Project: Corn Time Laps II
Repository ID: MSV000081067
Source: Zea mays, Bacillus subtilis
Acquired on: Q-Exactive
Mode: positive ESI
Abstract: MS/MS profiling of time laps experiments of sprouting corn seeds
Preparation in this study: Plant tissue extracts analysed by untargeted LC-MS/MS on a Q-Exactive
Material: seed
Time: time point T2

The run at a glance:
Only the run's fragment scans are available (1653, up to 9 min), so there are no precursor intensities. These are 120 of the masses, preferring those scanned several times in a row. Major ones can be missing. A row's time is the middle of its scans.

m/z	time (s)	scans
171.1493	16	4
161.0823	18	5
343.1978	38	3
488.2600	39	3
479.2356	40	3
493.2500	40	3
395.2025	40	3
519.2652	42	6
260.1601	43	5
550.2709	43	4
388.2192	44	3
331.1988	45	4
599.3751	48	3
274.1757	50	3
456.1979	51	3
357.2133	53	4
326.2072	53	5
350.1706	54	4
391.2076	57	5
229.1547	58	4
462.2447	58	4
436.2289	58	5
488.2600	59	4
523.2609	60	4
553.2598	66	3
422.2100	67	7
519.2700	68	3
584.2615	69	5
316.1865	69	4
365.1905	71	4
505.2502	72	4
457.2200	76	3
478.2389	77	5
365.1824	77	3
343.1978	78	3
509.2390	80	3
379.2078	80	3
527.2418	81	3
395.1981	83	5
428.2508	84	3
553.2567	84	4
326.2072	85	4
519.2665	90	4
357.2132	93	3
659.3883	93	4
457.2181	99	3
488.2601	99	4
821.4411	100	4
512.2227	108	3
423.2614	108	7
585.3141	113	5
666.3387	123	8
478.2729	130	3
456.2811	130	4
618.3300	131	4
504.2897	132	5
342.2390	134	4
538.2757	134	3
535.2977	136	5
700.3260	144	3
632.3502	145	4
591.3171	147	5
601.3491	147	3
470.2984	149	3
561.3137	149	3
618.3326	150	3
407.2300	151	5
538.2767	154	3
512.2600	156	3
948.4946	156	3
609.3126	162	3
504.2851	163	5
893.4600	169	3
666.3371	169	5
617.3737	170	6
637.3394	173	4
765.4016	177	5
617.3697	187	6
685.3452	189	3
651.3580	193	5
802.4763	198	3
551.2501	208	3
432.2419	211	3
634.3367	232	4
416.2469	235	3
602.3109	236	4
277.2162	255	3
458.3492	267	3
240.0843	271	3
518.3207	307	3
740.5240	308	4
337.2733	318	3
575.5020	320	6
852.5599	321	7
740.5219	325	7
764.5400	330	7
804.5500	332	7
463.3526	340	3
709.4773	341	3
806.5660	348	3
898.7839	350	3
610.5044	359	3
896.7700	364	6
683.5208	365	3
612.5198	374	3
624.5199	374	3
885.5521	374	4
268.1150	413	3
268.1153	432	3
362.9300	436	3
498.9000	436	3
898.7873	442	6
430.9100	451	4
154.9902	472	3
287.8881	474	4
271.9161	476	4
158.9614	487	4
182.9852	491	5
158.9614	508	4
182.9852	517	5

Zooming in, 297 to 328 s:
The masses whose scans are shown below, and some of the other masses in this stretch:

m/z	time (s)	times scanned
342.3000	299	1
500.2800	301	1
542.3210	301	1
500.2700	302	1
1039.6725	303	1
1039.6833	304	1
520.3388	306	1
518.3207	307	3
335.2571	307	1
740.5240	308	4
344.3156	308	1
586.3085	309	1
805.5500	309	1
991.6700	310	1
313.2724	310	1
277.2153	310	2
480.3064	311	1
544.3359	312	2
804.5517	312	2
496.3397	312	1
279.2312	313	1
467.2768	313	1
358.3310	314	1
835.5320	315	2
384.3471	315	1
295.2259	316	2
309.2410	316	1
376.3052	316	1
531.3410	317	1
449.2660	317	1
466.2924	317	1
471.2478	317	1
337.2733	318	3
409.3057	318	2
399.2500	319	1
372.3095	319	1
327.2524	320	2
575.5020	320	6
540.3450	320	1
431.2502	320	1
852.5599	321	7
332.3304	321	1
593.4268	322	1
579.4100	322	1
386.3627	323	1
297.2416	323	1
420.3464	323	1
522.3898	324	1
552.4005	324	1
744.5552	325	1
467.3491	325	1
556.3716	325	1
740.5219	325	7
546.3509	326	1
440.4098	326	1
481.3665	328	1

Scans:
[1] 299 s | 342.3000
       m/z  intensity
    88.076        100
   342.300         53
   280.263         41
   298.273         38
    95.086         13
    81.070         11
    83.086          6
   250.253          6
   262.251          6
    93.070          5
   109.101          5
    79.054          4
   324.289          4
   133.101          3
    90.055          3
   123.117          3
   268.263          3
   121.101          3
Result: The ion is C20H40NO3+. (p = 0.97).
Annotated peaks: 79.054 = C6H7+; 81.070 = C6H9+; 83.086 = C6H11+; 88.076 = C4H10NO+; 93.070 = C7H9+; 95.086 = C7H11+; 109.101 = C8H13+; 250.253 = C17H32N+ loss of C3H8O3; 280.263 = C18H34NO+ loss of C2H6O2; 298.273 = C18H36NO2+ loss of C2H4O; 342.300 = C20H40NO3+ precursor

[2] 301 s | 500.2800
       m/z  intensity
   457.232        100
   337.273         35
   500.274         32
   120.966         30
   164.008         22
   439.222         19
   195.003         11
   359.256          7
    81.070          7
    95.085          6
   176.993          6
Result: Small ions: 95.085 C7H11+, 81.070 C6H9+.

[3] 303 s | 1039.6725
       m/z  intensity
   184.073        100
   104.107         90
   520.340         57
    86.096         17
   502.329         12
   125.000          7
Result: Tentative composition C52H101N2O14P2+. (p = 0.84).
Annotated peaks: 86.096 = C5H12N+; 104.107 = C5H14NO+; 125.000 = C2H6O4P+; 184.073 = C5H15NO4P+

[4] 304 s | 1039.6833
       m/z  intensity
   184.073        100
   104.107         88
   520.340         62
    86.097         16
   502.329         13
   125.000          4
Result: Small ions: 104.107 C5H14NO+, 86.097 C5H12N+. Possible markers: 104.107 (choline).

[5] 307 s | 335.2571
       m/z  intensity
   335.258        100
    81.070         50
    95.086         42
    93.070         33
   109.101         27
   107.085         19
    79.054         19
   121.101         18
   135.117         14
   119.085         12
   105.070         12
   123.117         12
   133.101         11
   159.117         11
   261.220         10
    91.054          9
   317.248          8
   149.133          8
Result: The ion is C21H35O3+. (p = 1.00).
Annotated peaks: 79.054 = C6H7+; 81.070 = C6H9+; 91.054 = C7H7+; 93.070 = C7H9+; 95.086 = C7H11+; 105.070 = C8H9+; 107.085 = C8H11+; 109.101 = C8H13+; 119.085 = C9H11+; 121.101 = C9H13+; 123.117 = C9H15+; 133.101 = C10H13+; 135.117 = C10H15+; 149.133 = C11H17+ loss of C10H18O3; 159.117 = C12H15+ loss of C9H20O3; 261.220 = C18H29O+ loss of C3H6O2; 317.248 = C21H33O2+ loss of H2O; 335.258 = C21H35O3+ precursor

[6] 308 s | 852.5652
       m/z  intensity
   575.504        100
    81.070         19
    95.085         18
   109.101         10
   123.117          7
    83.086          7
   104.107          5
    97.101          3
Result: Tentatively the lipid PI 34:2 (C43H79O13P, [M+NH4]+). (p = 0.58).
Annotated peaks: 81.070 = C6H9+; 83.086 = C6H11+; 95.085 = C7H11+; 109.101 = C8H13+; 123.117 = C9H15+; 575.504 = C37H67O4+

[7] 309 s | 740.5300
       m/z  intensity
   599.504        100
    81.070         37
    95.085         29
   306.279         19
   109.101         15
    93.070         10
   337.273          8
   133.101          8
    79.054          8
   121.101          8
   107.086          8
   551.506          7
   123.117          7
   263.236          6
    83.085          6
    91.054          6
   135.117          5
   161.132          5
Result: Formula candidates: C41H74NO10+, score 0.62. Under C41H74NO10+: assigned ions: 599.504 C39H67O4+, 337.273 C21H37O3+, 306.279 C20H36NO+, 263.236 C18H31O+, 161.132 C12H17+, 135.117 C10H15+, 133.101 C10H13+, 123.117 C9H15+, 121.101 C9H13+, 109.101 C8H13+, 107.086 C8H11+, 95.085 C7H11+, 93.070 C7H9+, 91.054 C7H7+, 83.085 C6H11+, 81.070 C6H9+, 79.054 C6H7+.

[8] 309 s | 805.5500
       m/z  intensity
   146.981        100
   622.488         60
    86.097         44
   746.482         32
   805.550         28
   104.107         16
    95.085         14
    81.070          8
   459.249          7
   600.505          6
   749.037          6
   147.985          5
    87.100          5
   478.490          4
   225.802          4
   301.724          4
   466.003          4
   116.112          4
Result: Tentatively the lipid PC 36:4 (C44H80NO8P, [M+Na]+). What was isolated is the M+1 isotope of that ion. (p = 0.61)

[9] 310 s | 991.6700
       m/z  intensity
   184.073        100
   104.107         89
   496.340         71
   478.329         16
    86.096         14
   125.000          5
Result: The ion is C48H101N2O14P2+. (p = 0.98). Class: Glycerophospholipids.
Annotated peaks: 86.096 = C5H12N+; 104.107 = C5H14NO+; 125.000 = C2H6O4P+; 184.073 = C5H15NO4P+

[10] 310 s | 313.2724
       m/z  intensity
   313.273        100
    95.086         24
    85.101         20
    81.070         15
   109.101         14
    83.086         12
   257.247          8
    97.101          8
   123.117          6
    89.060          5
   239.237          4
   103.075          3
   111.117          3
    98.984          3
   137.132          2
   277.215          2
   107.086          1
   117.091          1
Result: The ion is C19H37O3+. Possibly formed in the source. (p = 1.00).
Annotated peaks: 81.070 = C6H9+; 83.086 = C6H11+; 85.101 = C6H13+; 95.086 = C7H11+; 97.101 = C7H13+; 103.075 = C5H11O2+; 107.086 = C8H11+; 109.101 = C8H13+; 111.117 = C8H15+; 123.117 = C9H15+ loss of C10H22O3; 137.132 = C10H17+ loss of C9H20O3; 239.237 = C16H31O+ loss of C3H6O2; 257.247 = C16H33O2+ loss of C3H4O; 313.273 = C19H37O3+ precursor

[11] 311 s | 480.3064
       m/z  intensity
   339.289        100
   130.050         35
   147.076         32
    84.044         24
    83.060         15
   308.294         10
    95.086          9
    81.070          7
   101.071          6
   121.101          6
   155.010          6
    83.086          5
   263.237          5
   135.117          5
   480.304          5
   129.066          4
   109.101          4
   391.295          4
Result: [M+H]+ of LPE 18:1, C23H46NO7P (rule-based lipid annotation).
Annotated peaks: 81.070 = C6H9+; 83.086 = C6H11+; 84.044 = C4H6NO+; 95.086 = C7H11+; 109.101 = C8H13+; 121.101 = C9H13+; 130.050 = C5H8NO3+; 135.117 = C10H15+; 155.010 = C3H8O5P+; 263.237 = C18H31O+; 308.294 = C20H38NO+ loss of C3H9O6P; 339.289 = C21H39O3+ loss of C2H8NO4P; 391.295 = C21H44O4P+ loss of C2H3NO3; 480.304 = C23H47NO7P+ precursor

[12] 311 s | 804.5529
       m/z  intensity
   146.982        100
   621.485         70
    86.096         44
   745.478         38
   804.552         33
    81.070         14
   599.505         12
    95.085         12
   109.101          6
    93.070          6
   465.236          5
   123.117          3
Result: Tentatively the lipid PC 36:4 (C44H80NO8P, [M+Na]+). (p = 0.59).
Annotated peaks: 81.070 = C6H9+; 86.096 = C5H12N+; 93.070 = C7H9+; 95.085 = C7H11+; 109.101 = C8H13+; 146.982 = C2H5NaO4P+; 465.236 = C23H39NaO6P+; 599.505 = C39H67O4+; 745.478 = C41H71NaO8P+ loss of C3H9N; 804.552 = C44H80NNaO8P+ precursor

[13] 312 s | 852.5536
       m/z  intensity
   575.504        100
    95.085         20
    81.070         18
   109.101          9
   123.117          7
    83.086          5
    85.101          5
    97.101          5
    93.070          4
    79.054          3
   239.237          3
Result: Tentatively the lipid PI 34:2 (C43H79O13P, [M+NH4]+). A better scan would help confirm this. (p = 0.51).
Annotated peaks: 81.070 = C6H9+; 83.086 = C6H11+; 85.101 = C6H13+; 95.085 = C7H11+; 97.101 = C7H13+; 109.101 = C8H13+; 123.117 = C9H15+; 575.504 = C37H67O4+

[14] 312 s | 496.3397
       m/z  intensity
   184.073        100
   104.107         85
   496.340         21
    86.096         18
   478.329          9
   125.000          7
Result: Fragments are those of a lysophosphatidylcholine. Mass fits LPC 16:0, C24H50NO7P, as [M+H]+. The spectrum gives chain length, not branching or attachment site.
Annotated peaks: 86.096 = C5H12N+; 104.107 = C5H14NO+; 125.000 = C2H6O4P+; 184.073 = C5H15NO4P+; 478.329 = C24H49NO6P+ loss of H2O; 496.340 = C24H51NO7P+ precursor

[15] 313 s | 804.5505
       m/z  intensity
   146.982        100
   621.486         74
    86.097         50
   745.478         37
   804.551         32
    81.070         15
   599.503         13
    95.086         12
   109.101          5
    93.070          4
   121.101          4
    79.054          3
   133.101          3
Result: Tentatively the lipid PC 36:4 (C44H80NO8P, [M+Na]+). (p = 0.59).
Annotated peaks: 81.070 = C6H9+; 86.097 = C5H12N+; 93.070 = C7H9+; 95.086 = C7H11+; 109.101 = C8H13+; 146.982 = C2H5NaO4P+; 745.478 = C41H71NaO8P+ loss of C3H9N; 804.551 = C44H80NNaO8P+ precursor

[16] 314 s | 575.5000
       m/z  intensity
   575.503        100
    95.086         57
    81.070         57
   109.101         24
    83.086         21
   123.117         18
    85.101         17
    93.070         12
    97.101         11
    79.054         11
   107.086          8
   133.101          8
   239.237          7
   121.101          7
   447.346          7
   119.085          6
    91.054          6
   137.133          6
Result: Formula candidates: C37H67O4+, score 0.44. Small ions: 137.133 C10H17+, 133.101 C10H13+, 123.117 C9H15+, 121.101 C9H13+, 119.085 C9H11+, 109.101 C8H13+, 107.086 C8H11+, 97.101 C7H13+, 95.086 C7H11+, 93.070 C7H9+, 91.054 C7H7+, 85.101 C6H13+, 83.086 C6H11+, 81.070 C6H9+, 79.054 C6H7+.

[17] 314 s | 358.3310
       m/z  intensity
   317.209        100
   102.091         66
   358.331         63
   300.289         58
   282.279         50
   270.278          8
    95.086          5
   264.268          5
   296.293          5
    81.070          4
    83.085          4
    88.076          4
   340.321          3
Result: The ion is C21H44NO3+. A better scan would help confirm this. (p = 0.94).
Structure candidates for C21H43NO3 [M+H]+, most likely first: CCCCCCCCCCCCCCC1OC(C)(C)OC1C(N)CO: 12%; CCCCCCCCCCCCCCC(O)C1OC(C)(C)OCC1N: 5%; other: 83%
Annotated peaks: 81.070 = C6H9+; 83.085 = C6H11+; 95.086 = C7H11+; 102.091 = C5H12NO+; 264.268 = C18H34N+; 270.278 = C17H36NO+ loss of C4H8O2; 282.279 = C18H36NO+ loss of C3H8O2; 296.293 = C19H38NO+ loss of C2H6O2; 300.289 = C18H38NO2+ loss of C3H6O; 358.331 = C21H44NO3+ precursor

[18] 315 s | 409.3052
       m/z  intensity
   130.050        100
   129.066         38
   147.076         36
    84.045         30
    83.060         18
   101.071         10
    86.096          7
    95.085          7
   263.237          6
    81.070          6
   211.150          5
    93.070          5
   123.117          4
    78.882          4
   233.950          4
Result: Tentatively the lipid FA 18:2 amide of glutamine (C23H40N2O4, [M+H]+). (p = 0.54).
Annotated peaks: 81.070 = C6H9+; 83.060 = C4H7N2+; 84.045 = C4H6NO+; 86.096 = C5H12N+; 93.070 = C7H9+; 95.085 = C7H11+; 101.071 = C4H9N2O+; 123.117 = C9H15+; 129.066 = C5H9N2O2+; 130.050 = C5H8NO3+; 147.076 = C5H11N2O3+; 263.237 = C18H31O+ loss of C5H10N2O3

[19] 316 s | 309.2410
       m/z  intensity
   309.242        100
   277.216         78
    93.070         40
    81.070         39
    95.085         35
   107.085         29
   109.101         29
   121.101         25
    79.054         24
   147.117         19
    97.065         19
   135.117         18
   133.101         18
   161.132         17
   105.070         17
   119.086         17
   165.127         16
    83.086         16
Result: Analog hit: FA 18:3;O | [M+H]+ | delta +14.0157 | +CH2. So [M+H]+ of C19H32O3. The link is tentative.
Annotated peaks: 79.054 = C6H7+; 81.070 = C6H9+; 83.086 = C6H11+; 93.070 = C7H9+; 95.085 = C7H11+; 97.065 = C6H9O+; 105.070 = C8H9+; 107.085 = C8H11+; 109.101 = C8H13+; 119.086 = C9H11+ loss of C10H22O3; 121.101 = C9H13+ loss of C10H20O3; 133.101 = C10H13+ loss of C9H20O3; 135.117 = C10H15+ loss of C9H18O3; 147.117 = C11H15+ loss of C8H18O3; 161.132 = C12H17+ loss of C7H16O3; 165.127 = C11H17O+ loss of C8H16O2; 277.216 = C18H29O2+ loss of CH4O; 309.242 = C19H33O3+ precursor

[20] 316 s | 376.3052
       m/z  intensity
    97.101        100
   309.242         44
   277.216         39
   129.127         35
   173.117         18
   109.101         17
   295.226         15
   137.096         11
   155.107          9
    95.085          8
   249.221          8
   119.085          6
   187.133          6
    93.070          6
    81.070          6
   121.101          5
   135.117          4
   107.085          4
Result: Likely formula C20H38O5 ([M+NH4]+, ion C20H42NO5+). (p = 0.99).
Annotated peaks: 81.070 = C6H9+; 93.070 = C7H9+; 95.085 = C7H11+; 97.101 = C7H13+; 107.085 = C8H11+; 109.101 = C8H13+; 119.085 = C9H11+; 121.101 = C9H13+; 129.127 = C8H17O+; 135.117 = C10H15+; 137.096 = C9H13O+; 155.107 = C9H15O2+; 173.117 = C9H17O3+; 187.133 = C10H19O3+ loss of C10H23NO2; 249.221 = C17H29O+; 277.216 = C18H29O2+; 295.226 = C18H31O3+; 309.242 = C19H33O3+

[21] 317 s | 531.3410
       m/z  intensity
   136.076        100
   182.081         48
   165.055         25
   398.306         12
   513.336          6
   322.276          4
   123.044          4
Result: Likely formula C30H46N2O6 ([M+H]+, ion C30H47N2O6+). (p = 1.00).
Structure candidates for C30H46N2O6 [M+H]+, most likely first: CCCCCC=CCC=CCCCCCCCC(=O)NC(CO)C(=O)NC(Cc1ccc(O)cc1)C(=O)O (in silico): 13%; CCCCCC=CCC=CCCCCCCCC(=O)NC(Cc1ccc(O)cc1)C(=O)NC(CO)C(=O)O (in silico): 10%; other: 77%
Annotated peaks: 123.044 = C7H7O2+; 136.076 = C8H10NO+; 165.055 = C9H9O3+; 182.081 = C9H12NO3+; 398.306 = C26H40NO2+ loss of C4H7NO4

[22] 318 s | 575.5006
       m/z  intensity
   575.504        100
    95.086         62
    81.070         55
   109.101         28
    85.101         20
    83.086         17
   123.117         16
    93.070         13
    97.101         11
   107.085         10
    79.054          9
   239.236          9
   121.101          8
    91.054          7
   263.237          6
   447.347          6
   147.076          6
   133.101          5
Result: Tentative composition C37H67O4+. The call may need more than this one scan. (p = 0.54).
Annotated peaks: 79.054 = C6H7+; 81.070 = C6H9+; 83.086 = C6H11+; 85.101 = C6H13+; 91.054 = C7H7+; 93.070 = C7H9+; 95.086 = C7H11+; 97.101 = C7H13+; 107.085 = C8H11+; 109.101 = C8H13+; 121.101 = C9H13+; 123.117 = C9H15+; 133.101 = C10H13+; 239.236 = C16H31O+; 263.237 = C18H31O+; 447.347 = C28H47O4+ loss of C9H20; 575.504 = C37H67O4+ precursor

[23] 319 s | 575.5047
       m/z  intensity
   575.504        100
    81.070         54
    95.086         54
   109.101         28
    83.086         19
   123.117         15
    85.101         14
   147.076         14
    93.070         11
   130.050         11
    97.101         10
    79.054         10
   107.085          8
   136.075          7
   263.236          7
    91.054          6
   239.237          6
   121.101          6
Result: Formula candidates: C37H67O4+, score 0.26. Small ions: 147.076 C5H11N2O3+, 130.050 C5H8NO3+, 123.117 C9H15+, 121.101 C9H13+, 109.101 C8H13+, 107.085 C8H11+, 97.101 C7H13+, 95.086 C7H11+, 93.070 C7H9+, 91.054 C7H7+, 85.101 C6H13+, 83.086 C6H11+, 81.070 C6H9+, 79.054 C6H7+.

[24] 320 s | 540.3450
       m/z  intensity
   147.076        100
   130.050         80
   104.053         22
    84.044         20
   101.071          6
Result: The ion is C28H50N3O5S+. (p = 0.91).
Annotated peaks: 84.044 = C4H6NO+; 101.071 = C4H9N2O+; 104.053 = C4H10NS+; 130.050 = C5H8NO3+; 147.076 = C5H11N2O3+

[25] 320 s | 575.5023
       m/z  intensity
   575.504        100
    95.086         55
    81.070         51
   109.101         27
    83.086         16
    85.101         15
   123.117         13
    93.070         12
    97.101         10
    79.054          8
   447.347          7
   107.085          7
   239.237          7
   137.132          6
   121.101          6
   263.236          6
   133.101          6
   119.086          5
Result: Formula candidates: C37H67O4+, score 0.88. Under C37H67O4+: assigned product ions: 447.347 C28H47O4+, 263.236 C18H31O+, 239.237 C16H31O+, 137.132 C10H17+, 133.101 C10H13+, 123.117 C9H15+, 121.101 C9H13+, 119.086 C9H11+, 109.101 C8H13+, 107.085 C8H11+, 97.101 C7H13+, 95.086 C7H11+, 93.070 C7H9+, 85.101 C6H13+, 83.086 C6H11+, 81.070 C6H9+, 79.054 C6H7+.

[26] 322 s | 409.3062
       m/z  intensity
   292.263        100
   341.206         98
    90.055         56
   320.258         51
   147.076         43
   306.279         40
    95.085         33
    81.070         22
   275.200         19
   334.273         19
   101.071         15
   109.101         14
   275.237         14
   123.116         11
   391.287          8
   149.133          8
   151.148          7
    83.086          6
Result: Likely formula C23H40N2O4 ([M+H]+, ion C23H41N2O4+). (p = 0.93).
Annotated peaks: 81.070 = C6H9+; 83.086 = C6H11+; 90.055 = C3H8NO2+; 95.085 = C7H11+; 101.071 = C4H9N2O+; 109.101 = C8H13+; 123.116 = C9H15+; 147.076 = C5H11N2O3+; 149.133 = C11H17+; 151.148 = C11H19+; 275.200 = C18H27O2+ loss of C5H14N2O2; 275.237 = C19H31O+ loss of C4H10N2O3; 292.263 = C19H34NO+ loss of C4H7NO3; 306.279 = C20H36NO+ loss of C3H5NO3; 320.258 = C20H34NO2+ loss of C3H7NO2; 334.273 = C21H36NO2+ loss of C2H5NO2

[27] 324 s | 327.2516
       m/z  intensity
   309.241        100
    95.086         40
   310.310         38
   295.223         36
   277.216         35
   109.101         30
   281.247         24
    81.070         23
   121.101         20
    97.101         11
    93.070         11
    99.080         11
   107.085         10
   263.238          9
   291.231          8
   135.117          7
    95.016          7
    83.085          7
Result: Likely formula C19H34O4 ([M+H]+, ion C19H35O4+). (p = 0.79).
Annotated peaks: 81.070 = C6H9+; 83.085 = C6H11+; 93.070 = C7H9+; 95.086 = C7H11+; 97.101 = C7H13+; 99.080 = C6H11O+; 107.085 = C8H11+; 109.101 = C8H13+; 121.101 = C9H13+; 135.117 = C10H15+ loss of C9H20O4; 263.238 = C18H31O+ loss of CH2O2 + H2O; 277.216 = C18H29O2+; 281.247 = C18H33O2+ loss of CH2O2; 291.231 = C19H31O2+ loss of 2 H2O; 309.241 = C19H33O3+ loss of H2O

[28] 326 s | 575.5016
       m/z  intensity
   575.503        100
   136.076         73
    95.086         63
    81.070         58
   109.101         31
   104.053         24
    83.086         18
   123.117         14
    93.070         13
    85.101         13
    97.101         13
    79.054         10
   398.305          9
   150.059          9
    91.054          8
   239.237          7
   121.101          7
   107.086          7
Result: Small ions: 123.117 C9H15+, 121.101 C9H13+, 109.101 C8H13+, 107.086 C8H11+, 97.101 C7H13+, 95.086 C7H11+, 93.070 C7H9+, 91.054 C7H7+, 85.101 C6H13+, 83.086 C6H11+, 81.070 C6H9+, 79.054 C6H7+.

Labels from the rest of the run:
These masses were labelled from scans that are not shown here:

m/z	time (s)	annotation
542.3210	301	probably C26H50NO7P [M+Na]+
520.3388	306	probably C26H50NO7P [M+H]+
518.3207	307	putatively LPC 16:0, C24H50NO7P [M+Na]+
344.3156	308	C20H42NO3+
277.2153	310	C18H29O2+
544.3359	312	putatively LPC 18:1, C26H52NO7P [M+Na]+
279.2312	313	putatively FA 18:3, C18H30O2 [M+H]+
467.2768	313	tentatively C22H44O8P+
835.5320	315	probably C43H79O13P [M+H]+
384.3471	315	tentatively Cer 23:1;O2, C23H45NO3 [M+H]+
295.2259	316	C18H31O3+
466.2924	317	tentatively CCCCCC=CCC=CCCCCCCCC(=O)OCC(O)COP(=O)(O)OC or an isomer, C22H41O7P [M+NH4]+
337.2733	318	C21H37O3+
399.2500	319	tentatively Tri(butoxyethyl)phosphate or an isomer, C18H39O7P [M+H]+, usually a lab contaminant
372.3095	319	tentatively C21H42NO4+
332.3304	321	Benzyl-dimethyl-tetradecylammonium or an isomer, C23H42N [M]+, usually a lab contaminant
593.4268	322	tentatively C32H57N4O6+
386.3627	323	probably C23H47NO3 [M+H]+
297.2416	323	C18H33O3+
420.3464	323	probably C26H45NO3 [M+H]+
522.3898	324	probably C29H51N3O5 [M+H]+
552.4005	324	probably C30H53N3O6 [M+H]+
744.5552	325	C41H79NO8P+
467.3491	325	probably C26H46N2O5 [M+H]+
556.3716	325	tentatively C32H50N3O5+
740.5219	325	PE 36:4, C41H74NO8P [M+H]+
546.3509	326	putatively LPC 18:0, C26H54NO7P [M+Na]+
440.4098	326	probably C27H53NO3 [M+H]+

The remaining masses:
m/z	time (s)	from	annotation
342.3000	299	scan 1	C20H40NO3+
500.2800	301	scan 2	unknown
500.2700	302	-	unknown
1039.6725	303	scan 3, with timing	probably [2M+H]+ of the molecule that gives 520.3388 (C26H50NO7P)
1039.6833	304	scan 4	unknown
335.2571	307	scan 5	C21H35O3+
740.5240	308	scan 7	unknown
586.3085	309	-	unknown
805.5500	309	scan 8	perhaps an isotope peak of C44H80NNaO8P+
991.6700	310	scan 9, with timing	probably [2M+H]+ of the molecule that gives 496.3397 (LPC 16:0)
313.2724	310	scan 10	C19H37O3+
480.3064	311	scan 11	LPE 18:1, C23H46NO7P [M+H]+
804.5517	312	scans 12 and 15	tentatively PC 36:4, C44H80NO8P [M+Na]+
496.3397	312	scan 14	LPC 16:0, C24H50NO7P [M+H]+
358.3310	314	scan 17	probably C21H44NO3+
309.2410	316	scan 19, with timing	probably [M+H-H2O]+ of the molecule that gives 327.2524 (C19H34O4)
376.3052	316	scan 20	probably C20H38O5 [M+NH4]+
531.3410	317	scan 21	probably C30H46N2O6 [M+H]+
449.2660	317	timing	probably [M+H]+ of the molecule that gives 466.2924 (tentatively CCCCCC=CCC=CCCCCCCCC(=O)OCC(O)COP(=O)(O)OC or an isomer)
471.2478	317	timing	probably [M+Na]+ of the molecule that gives 466.2924 (tentatively CCCCCC=CCC=CCCCCCCCC(=O)OCC(O)COP(=O)(O)OC or an isomer)
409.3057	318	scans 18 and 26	tentatively FA 18:2 amide of glutamine, C23H40N2O4 [M+H]+
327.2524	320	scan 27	probably C19H34O4 [M+H]+
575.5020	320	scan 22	tentatively C37H67O4+
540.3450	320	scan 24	C28H50N3O5S+
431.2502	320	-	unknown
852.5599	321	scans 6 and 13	tentatively PI 34:2, C43H79O13P [M+NH4]+
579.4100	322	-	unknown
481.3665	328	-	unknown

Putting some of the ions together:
- At 306 s, 2 masses probably come from one molecule, C26H50NO7P: 520.3388 [M+H]+ and 1039.6725 [2M+H]+.
- At 312 s, 2 masses probably come from one molecule, LPC 16:0 (C24H50NO7P): 496.3397 [M+H]+ and 991.6700 [2M+H]+.
- At 317 s, 3 masses probably come from one molecule, tentatively CCCCCC=CCC=CCCCCCCCC(=O)OCC(O)COP(=O)(O)OC or an isomer (C22H41O7P): 466.2924 [M+NH4]+, 449.2660 [M+H]+ and 471.2478 [M+Na]+.
- At 320 s, 2 masses probably come from one molecule, C19H34O4: 327.2524 [M+H]+ and 309.2410 [M+H-H2O]+.